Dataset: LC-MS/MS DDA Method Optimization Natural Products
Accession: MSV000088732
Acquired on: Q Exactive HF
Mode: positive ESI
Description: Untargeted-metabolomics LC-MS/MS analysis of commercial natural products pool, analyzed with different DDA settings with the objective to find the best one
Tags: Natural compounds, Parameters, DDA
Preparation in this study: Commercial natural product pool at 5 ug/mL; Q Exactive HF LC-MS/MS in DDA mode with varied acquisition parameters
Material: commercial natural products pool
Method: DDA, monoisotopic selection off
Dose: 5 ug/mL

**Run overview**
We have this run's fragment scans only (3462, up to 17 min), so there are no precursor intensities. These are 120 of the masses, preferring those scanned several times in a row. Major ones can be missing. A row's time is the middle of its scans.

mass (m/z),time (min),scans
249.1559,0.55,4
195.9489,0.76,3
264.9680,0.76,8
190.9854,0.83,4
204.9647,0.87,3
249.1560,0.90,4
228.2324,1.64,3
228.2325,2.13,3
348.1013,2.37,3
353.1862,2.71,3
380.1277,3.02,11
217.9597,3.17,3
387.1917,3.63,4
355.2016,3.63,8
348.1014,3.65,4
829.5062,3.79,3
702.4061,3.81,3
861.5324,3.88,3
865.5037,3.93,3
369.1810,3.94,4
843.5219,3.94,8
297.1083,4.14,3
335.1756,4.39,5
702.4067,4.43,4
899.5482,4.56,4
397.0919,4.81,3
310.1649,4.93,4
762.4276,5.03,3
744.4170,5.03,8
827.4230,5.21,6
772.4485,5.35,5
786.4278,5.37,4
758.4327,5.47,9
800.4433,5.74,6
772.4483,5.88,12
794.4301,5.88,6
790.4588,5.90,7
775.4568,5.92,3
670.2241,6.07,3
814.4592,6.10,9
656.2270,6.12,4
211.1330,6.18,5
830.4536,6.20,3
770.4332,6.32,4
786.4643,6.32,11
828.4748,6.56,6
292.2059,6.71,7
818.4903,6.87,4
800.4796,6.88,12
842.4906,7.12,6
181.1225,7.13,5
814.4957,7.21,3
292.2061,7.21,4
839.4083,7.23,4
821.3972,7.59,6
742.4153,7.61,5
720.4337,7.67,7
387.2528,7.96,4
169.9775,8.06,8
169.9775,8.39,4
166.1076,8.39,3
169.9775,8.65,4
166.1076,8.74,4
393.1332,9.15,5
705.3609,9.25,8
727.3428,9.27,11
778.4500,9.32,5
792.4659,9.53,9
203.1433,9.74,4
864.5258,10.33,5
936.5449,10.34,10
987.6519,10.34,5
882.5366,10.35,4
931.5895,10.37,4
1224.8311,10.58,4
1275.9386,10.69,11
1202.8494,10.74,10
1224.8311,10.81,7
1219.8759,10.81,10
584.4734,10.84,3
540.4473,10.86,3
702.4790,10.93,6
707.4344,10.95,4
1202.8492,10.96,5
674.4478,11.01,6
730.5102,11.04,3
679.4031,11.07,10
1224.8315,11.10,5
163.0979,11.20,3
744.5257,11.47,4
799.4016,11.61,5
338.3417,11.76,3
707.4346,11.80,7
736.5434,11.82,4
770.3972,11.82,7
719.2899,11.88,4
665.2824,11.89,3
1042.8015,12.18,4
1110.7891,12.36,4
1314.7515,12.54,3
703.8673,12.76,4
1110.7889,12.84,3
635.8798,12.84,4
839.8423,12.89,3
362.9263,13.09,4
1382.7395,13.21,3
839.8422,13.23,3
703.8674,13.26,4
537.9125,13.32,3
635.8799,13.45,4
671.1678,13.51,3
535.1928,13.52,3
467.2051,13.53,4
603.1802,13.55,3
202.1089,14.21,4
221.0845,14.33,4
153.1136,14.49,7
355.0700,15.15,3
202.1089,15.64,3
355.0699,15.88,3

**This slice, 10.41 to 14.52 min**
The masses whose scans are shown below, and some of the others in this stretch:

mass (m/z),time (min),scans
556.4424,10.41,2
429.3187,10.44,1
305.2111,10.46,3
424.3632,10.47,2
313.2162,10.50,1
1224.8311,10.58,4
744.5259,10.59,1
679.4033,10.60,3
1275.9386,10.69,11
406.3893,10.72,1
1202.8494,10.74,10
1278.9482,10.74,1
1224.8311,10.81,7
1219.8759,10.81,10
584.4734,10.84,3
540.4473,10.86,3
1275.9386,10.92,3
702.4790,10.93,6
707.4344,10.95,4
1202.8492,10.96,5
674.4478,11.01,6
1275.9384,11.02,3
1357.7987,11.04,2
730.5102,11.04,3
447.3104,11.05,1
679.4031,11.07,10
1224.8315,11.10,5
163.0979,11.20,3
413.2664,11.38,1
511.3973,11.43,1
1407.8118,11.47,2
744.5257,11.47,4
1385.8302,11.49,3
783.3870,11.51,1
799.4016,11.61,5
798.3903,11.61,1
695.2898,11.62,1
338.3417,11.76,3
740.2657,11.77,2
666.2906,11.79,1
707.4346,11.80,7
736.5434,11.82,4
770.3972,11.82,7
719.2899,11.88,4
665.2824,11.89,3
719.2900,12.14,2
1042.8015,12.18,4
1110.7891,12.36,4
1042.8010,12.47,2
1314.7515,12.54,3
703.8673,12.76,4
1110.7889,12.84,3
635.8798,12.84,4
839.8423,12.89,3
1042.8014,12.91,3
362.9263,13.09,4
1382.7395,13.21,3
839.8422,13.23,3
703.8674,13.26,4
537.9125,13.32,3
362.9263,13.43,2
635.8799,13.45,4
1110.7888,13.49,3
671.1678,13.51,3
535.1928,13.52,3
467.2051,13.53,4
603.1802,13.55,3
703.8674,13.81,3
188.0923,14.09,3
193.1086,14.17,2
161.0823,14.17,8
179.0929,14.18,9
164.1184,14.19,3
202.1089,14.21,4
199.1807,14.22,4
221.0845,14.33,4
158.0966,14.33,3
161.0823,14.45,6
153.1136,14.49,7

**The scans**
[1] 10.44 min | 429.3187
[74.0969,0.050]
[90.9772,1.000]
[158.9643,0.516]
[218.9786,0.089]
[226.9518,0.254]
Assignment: Composition C22H46NaO6+; not identified further. Another ion of the same compound would help confirm this. Some main peaks are unassigned, so the spectrum may be mixed.

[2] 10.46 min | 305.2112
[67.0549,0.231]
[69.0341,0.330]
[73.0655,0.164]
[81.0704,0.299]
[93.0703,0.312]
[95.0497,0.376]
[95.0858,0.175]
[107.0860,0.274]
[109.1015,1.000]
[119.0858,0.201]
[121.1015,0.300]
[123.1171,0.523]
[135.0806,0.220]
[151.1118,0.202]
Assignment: Level 3: related to the [M+H]+ ion of 5-(1,2,4a,5-tetramethyl-7-oxo-3,4,8,8a-tetrahydro-2H-naphthalen-1-yl)-3-methylpentanoic acid, CC1=CC(=O)CC2C1(C)CCC(C)C2(C)CCC(C)CC(=O)O, with -CH4 (-16.0313 Da). (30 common, 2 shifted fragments) Ion C19H29O3+, neutral C19H28O3. The scaffold is a hypothesis.

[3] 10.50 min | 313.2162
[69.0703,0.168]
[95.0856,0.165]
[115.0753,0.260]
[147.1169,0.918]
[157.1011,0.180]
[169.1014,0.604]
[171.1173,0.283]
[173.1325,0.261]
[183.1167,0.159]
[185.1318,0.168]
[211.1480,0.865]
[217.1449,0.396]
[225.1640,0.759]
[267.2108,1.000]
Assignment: Composition C21H29O2+; not identified further. (p = 1.00) Class: Prenol lipids.

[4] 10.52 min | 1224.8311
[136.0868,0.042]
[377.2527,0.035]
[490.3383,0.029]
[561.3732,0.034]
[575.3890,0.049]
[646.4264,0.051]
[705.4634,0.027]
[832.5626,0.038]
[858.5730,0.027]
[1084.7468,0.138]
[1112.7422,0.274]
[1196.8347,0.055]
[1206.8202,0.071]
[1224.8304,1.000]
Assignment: C62H111N11NaO12+; most likely C62H111N11O12 as [M+Na]+. No structure assigned. (p = 1.00)

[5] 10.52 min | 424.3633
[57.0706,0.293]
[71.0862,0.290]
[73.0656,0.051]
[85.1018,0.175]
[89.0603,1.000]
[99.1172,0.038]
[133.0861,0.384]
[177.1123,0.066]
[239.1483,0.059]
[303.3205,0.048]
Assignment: [M+NH4]+ of C22H46O6; a weak lead is Laureth-5, CCCCCCCCCCCCOCCOCCOCCOCCOCCO or something close to it. (p = 0.69) Class: Organooxygen compounds.

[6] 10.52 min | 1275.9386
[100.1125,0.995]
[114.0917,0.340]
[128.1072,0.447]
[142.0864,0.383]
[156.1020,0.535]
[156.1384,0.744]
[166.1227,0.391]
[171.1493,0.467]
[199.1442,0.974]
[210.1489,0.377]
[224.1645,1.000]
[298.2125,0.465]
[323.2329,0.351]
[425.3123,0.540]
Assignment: Composition C66H123N12O12+; not identified further. (p = 0.91)

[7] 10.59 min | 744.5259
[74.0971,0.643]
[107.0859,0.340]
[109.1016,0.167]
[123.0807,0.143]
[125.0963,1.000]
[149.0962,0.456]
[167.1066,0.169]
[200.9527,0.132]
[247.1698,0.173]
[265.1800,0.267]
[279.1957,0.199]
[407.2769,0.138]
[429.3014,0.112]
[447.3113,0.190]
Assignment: Composition C40H74NO11+; not identified further. (p = 0.98)

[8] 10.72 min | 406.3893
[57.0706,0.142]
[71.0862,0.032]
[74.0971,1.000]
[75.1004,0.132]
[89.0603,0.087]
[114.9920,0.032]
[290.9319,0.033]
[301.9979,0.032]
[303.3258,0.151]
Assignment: Small ions: 89.0603 C4H9O2+, 74.0971 C4H12N+.

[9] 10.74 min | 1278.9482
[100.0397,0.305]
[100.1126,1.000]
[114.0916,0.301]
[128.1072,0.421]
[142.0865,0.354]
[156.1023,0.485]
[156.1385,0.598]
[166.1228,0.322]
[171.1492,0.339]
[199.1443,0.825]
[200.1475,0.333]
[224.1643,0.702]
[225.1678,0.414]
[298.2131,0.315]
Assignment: Small ions: 156.1385 C9H18NO+, 156.1023 C8H14NO2+, 142.0865 C7H12NO2+, 128.1072 C7H14NO+, 100.1126 C6H14N+.

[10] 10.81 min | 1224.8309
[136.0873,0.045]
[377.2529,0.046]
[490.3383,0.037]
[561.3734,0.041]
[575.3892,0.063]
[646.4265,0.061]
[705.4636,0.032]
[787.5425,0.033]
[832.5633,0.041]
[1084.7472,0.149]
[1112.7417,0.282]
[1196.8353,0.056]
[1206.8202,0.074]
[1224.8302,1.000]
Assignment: Composition C62H111N11NaO12+; not identified further. (p = 1.00)

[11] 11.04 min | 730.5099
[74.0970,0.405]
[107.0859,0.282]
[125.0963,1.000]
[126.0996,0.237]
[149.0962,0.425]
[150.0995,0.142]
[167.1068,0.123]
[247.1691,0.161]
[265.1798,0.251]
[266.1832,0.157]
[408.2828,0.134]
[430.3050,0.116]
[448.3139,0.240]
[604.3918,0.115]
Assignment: Best ion formula, uncertain: C39H72NO11+. (p = 0.87)

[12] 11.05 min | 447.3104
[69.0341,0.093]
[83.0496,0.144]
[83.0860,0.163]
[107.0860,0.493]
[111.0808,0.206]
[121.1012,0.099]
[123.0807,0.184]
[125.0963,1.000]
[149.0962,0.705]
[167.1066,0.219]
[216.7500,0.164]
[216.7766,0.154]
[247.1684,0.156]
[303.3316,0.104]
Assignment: Best ion formula, uncertain: C27H43O5+. (p = 0.74)

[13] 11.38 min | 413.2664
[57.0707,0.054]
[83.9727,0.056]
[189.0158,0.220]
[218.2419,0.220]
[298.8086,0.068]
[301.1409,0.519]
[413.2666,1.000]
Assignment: [M+Na]+ of C24H38O4; a weak lead is Dioctyl Phthalate, CCCCCCCCOC(=O)c1ccccc1C(=O)OCCCCCCCC or something close to it. (p = 0.52) Class: Benzene and substituted derivatives.

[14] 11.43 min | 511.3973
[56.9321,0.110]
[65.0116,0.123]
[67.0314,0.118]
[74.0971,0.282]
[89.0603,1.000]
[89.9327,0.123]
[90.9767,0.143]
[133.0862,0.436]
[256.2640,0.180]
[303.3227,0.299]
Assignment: [M+Na]+ of C28H56O6; a weak lead is CCCCCCCCC=CCCCCCCCCOCCOCCOCCOCCOCCO or something close to it. Another ion of the same compound would help confirm this. (p = 0.57)

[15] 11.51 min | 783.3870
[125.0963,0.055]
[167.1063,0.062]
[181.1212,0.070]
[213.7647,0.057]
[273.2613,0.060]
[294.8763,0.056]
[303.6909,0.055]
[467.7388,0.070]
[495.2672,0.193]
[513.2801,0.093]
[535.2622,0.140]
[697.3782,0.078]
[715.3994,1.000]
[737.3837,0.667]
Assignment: Neutral losses: CH2O2 to 737.3837. Small ions: 125.0963 C8H13O+.

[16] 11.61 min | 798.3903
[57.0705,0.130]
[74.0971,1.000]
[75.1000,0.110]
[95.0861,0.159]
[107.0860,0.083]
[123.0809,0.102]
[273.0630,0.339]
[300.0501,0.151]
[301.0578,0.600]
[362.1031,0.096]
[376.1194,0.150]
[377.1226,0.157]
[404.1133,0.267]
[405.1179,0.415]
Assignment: Small ions: 123.0809 C8H11O+, 107.0860 C8H11+, 95.0861 C7H11+.

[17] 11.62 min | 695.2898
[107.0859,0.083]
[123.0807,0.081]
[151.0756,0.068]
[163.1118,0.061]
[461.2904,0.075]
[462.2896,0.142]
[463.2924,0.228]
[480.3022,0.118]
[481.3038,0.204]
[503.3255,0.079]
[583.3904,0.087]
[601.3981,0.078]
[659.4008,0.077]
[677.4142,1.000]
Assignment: Small ions: 163.1118 C11H15O+, 151.0756 C9H11O2+, 123.0807 C8H11O+, 107.0859 C8H11+.

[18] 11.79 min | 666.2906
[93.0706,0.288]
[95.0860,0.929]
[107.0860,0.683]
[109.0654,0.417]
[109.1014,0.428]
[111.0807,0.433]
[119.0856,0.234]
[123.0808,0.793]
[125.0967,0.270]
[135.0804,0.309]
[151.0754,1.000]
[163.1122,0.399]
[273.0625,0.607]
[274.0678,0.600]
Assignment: Best ion formula, uncertain: C36H44NO11+. (p = 0.83)

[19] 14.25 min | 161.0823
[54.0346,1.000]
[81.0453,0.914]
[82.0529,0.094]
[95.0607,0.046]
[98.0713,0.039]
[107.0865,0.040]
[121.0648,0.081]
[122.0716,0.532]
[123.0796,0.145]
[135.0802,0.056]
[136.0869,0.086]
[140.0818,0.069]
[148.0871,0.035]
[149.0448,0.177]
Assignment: Composition C8H9N4+; not identified further. (p = 1.00)

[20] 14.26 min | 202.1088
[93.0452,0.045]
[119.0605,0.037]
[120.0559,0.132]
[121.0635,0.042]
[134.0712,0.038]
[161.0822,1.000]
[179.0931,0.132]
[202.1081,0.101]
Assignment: Fragment formulas: 161.0822 C8H9N4+, 120.0559 C6H6N3+, 93.0452 C5H5N2+. Composition C10H12N5+; not identified further. (p = 0.99)

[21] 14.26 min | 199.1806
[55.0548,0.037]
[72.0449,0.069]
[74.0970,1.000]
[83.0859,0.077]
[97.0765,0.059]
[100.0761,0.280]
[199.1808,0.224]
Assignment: C11H23N2O+; most likely C11H22N2O as [M+H]+. No structure assigned. (p = 0.96). Class: Organic carbonic acids and derivatives.
Candidates for C11H22N2O [M+H]+, with the chance of each:
- 3-cyclohexyl-1,1-diethylurea, CCN(CC)C(=O)NC1CCCCC1: 20%
- something else: 80%

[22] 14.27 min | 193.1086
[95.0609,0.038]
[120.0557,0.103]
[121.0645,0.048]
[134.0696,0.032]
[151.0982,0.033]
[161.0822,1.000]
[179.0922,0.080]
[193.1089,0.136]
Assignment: C9H13N4O+; most likely C9H12N4O as [M+H]+. No structure assigned. (p = 0.91)

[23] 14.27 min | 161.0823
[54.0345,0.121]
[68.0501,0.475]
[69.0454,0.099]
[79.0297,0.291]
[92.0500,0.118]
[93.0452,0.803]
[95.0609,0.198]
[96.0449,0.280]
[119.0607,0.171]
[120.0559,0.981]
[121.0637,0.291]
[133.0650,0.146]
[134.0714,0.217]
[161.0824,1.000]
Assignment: Composition C8H9N4+; not identified further. (p = 1.00)

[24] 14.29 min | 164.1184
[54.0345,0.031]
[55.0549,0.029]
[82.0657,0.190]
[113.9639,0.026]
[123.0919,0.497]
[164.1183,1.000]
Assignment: Peaks explained: 123.0919 C7H11N2+, 82.0657 C5H8N+. Composition C9H14N3+; not identified further. (p = 1.00)

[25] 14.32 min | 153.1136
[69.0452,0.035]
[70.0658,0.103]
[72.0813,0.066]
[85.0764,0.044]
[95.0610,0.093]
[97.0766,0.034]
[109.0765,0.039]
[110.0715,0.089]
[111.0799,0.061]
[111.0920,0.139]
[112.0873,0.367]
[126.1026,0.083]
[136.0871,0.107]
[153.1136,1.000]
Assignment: Composition C7H13N4+; not identified further. (p = 1.00)

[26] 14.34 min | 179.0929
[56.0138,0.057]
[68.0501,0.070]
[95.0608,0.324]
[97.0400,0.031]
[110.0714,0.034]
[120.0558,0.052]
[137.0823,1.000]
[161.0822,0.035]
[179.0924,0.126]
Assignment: Composition C8H11N4O+; not identified further. (p = 1.00)

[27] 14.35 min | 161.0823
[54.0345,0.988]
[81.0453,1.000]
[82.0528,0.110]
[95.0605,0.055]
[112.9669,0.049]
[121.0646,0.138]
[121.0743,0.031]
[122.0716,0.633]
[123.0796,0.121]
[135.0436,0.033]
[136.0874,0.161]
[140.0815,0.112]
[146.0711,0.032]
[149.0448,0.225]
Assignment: Composition C8H9N4+; not identified further. (p = 1.00)

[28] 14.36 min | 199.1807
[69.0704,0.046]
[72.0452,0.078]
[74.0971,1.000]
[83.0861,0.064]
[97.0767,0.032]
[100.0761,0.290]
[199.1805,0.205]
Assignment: Assigned product ions: 100.0761 C5H10NO+, 83.0861 C6H11+, 74.0971 C4H12N+, 72.0452 C3H6NO+. C11H23N2O+; most likely C11H22N2O as [M+H]+. No structure assigned. (p = 0.96). Class: Organic carbonic acids and derivatives.
Candidates for C11H22N2O [M+H]+, with the chance of each:
- 3-cyclohexyl-1,1-diethylurea, CCN(CC)C(=O)NC1CCCCC1: 20%
- something else: 80%

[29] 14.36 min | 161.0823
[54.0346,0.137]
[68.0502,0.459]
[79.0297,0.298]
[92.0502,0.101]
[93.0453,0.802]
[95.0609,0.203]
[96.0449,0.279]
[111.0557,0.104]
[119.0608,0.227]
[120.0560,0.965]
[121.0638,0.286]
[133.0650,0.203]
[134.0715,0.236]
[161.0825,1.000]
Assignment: Assigned ions: 134.0715 C7H8N3+, 120.0560 C6H6N3+, 119.0608 C7H7N2+, 93.0453 C5H5N2+, 79.0297 C4H3N2+, 68.0502 C4H6N+. Composition C8H9N4+; not identified further. (p = 1.00)

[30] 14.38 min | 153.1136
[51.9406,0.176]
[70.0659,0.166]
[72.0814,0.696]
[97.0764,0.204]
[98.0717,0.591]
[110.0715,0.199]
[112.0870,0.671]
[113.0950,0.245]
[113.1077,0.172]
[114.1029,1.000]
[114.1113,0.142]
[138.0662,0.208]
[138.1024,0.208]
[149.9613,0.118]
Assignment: Fragments: 114.1029 C5H12N3+, 112.0870 C5H10N3+, 72.0814 C4H10N+. Composition C7H13N4+; not identified further. (p = 0.93)

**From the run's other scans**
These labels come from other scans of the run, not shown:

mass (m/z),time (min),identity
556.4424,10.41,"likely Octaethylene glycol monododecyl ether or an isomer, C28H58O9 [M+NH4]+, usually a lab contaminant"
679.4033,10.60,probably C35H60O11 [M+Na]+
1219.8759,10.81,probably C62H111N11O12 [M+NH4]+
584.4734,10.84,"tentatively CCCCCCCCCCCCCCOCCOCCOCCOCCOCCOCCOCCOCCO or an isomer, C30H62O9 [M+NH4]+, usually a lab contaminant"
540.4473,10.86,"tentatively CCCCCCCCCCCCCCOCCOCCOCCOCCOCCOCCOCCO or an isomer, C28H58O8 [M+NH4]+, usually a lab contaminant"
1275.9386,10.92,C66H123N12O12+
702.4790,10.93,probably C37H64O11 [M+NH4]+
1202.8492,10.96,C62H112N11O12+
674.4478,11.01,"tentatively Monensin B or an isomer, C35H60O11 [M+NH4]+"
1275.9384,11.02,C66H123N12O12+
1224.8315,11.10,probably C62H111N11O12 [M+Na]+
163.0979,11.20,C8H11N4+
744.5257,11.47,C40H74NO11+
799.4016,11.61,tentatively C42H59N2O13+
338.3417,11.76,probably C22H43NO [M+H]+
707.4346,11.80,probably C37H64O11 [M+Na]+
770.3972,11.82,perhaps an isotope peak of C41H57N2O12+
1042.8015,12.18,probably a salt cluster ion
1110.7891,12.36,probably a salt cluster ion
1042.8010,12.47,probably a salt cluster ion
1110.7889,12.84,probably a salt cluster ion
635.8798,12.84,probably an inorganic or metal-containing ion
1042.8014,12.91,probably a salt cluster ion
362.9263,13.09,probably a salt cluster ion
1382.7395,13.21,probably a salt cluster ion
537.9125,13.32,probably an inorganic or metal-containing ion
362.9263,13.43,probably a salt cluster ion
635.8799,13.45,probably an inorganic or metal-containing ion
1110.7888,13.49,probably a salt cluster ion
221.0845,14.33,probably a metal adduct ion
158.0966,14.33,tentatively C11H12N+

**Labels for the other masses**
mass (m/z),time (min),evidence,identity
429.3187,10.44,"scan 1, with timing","probably [M+Na]+ of the molecule that gives 424.3632 (tentatively Laureth-5 or an isomer), usually a lab contaminant"
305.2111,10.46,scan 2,probably C19H28O3 [M+H]+
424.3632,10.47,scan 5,"tentatively Laureth-5 or an isomer, C22H46O6 [M+NH4]+, usually a lab contaminant"
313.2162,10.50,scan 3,C21H29O2+
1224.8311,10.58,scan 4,probably C62H111N11O12 [M+Na]+
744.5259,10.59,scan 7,C40H74NO11+
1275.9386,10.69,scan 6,C66H123N12O12+
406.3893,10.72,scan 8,unassigned
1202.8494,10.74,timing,probably [M+H]+ of the molecule that gives 1219.8759 (C62H111N11O12)
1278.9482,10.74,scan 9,unassigned
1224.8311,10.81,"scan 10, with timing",probably [M+Na]+ of the molecule that gives 1219.8759 (C62H111N11O12)
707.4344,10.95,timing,probably [M+Na]+ of the molecule that gives 702.4790 (C37H64O11)
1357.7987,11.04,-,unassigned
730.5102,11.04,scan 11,tentatively C39H72NO11+
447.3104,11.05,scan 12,tentatively C27H43O5+
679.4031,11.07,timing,probably [M+Na]+ of the molecule that gives 674.4478 (tentatively Monensin B or an isomer)
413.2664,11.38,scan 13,"tentatively Dioctyl Phthalate or an isomer, C24H38O4 [M+Na]+, usually a lab contaminant"
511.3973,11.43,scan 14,"tentatively CCCCCCCCC=CCCCCCCCCOCCOCCOCCOCCOCCO or an isomer, C28H56O6 [M+Na]+, usually a lab contaminant"
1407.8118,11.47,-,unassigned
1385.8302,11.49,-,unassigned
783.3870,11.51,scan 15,unassigned
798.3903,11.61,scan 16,unassigned
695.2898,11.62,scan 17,unassigned
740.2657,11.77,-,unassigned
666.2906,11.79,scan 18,tentatively C36H44NO11+
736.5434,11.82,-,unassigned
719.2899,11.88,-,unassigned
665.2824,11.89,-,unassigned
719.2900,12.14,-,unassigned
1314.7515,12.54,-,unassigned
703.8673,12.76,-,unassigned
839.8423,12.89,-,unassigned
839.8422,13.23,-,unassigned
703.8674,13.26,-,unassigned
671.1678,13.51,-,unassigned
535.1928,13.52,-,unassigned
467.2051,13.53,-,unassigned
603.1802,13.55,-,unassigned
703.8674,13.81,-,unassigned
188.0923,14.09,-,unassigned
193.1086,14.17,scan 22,probably C9H12N4O [M+H]+
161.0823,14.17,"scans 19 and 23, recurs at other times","C8H9N4+ (perhaps background, or a peak's tail)"
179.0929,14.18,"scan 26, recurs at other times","C8H11N4O+ (perhaps background, or a peak's tail)"
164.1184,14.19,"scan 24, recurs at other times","C9H14N3+ (perhaps background, or a peak's tail)"
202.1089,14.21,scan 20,C10H12N5+
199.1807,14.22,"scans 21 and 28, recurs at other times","probably C11H22N2O [M+H]+ (perhaps background, or a peak's tail)"
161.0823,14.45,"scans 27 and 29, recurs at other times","C8H9N4+ (perhaps background, or a peak's tail)"
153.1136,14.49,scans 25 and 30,C7H13N4+

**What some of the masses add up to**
- At 10.47 min, 2 masses probably come from one molecule, tentatively Laureth-5 or an isomer (C22H46O6), usually a lab contaminant: 424.3632 [M+NH4]+ and 429.3187 [M+Na]+.
- At 10.81 min, 3 masses probably come from one molecule, C62H111N11O12: 1219.8759 [M+NH4]+, 1202.8494 [M+H]+ and 1224.8311 [M+Na]+.
- At 10.93 min, 2 masses probably come from one molecule, C37H64O11: 702.4790 [M+NH4]+ and 707.4344 [M+Na]+.
- At 11.01 min, 2 masses probably come from one molecule, tentatively Monensin B or an isomer (C35H60O11): 674.4478 [M+NH4]+ and 679.4031 [M+Na]+.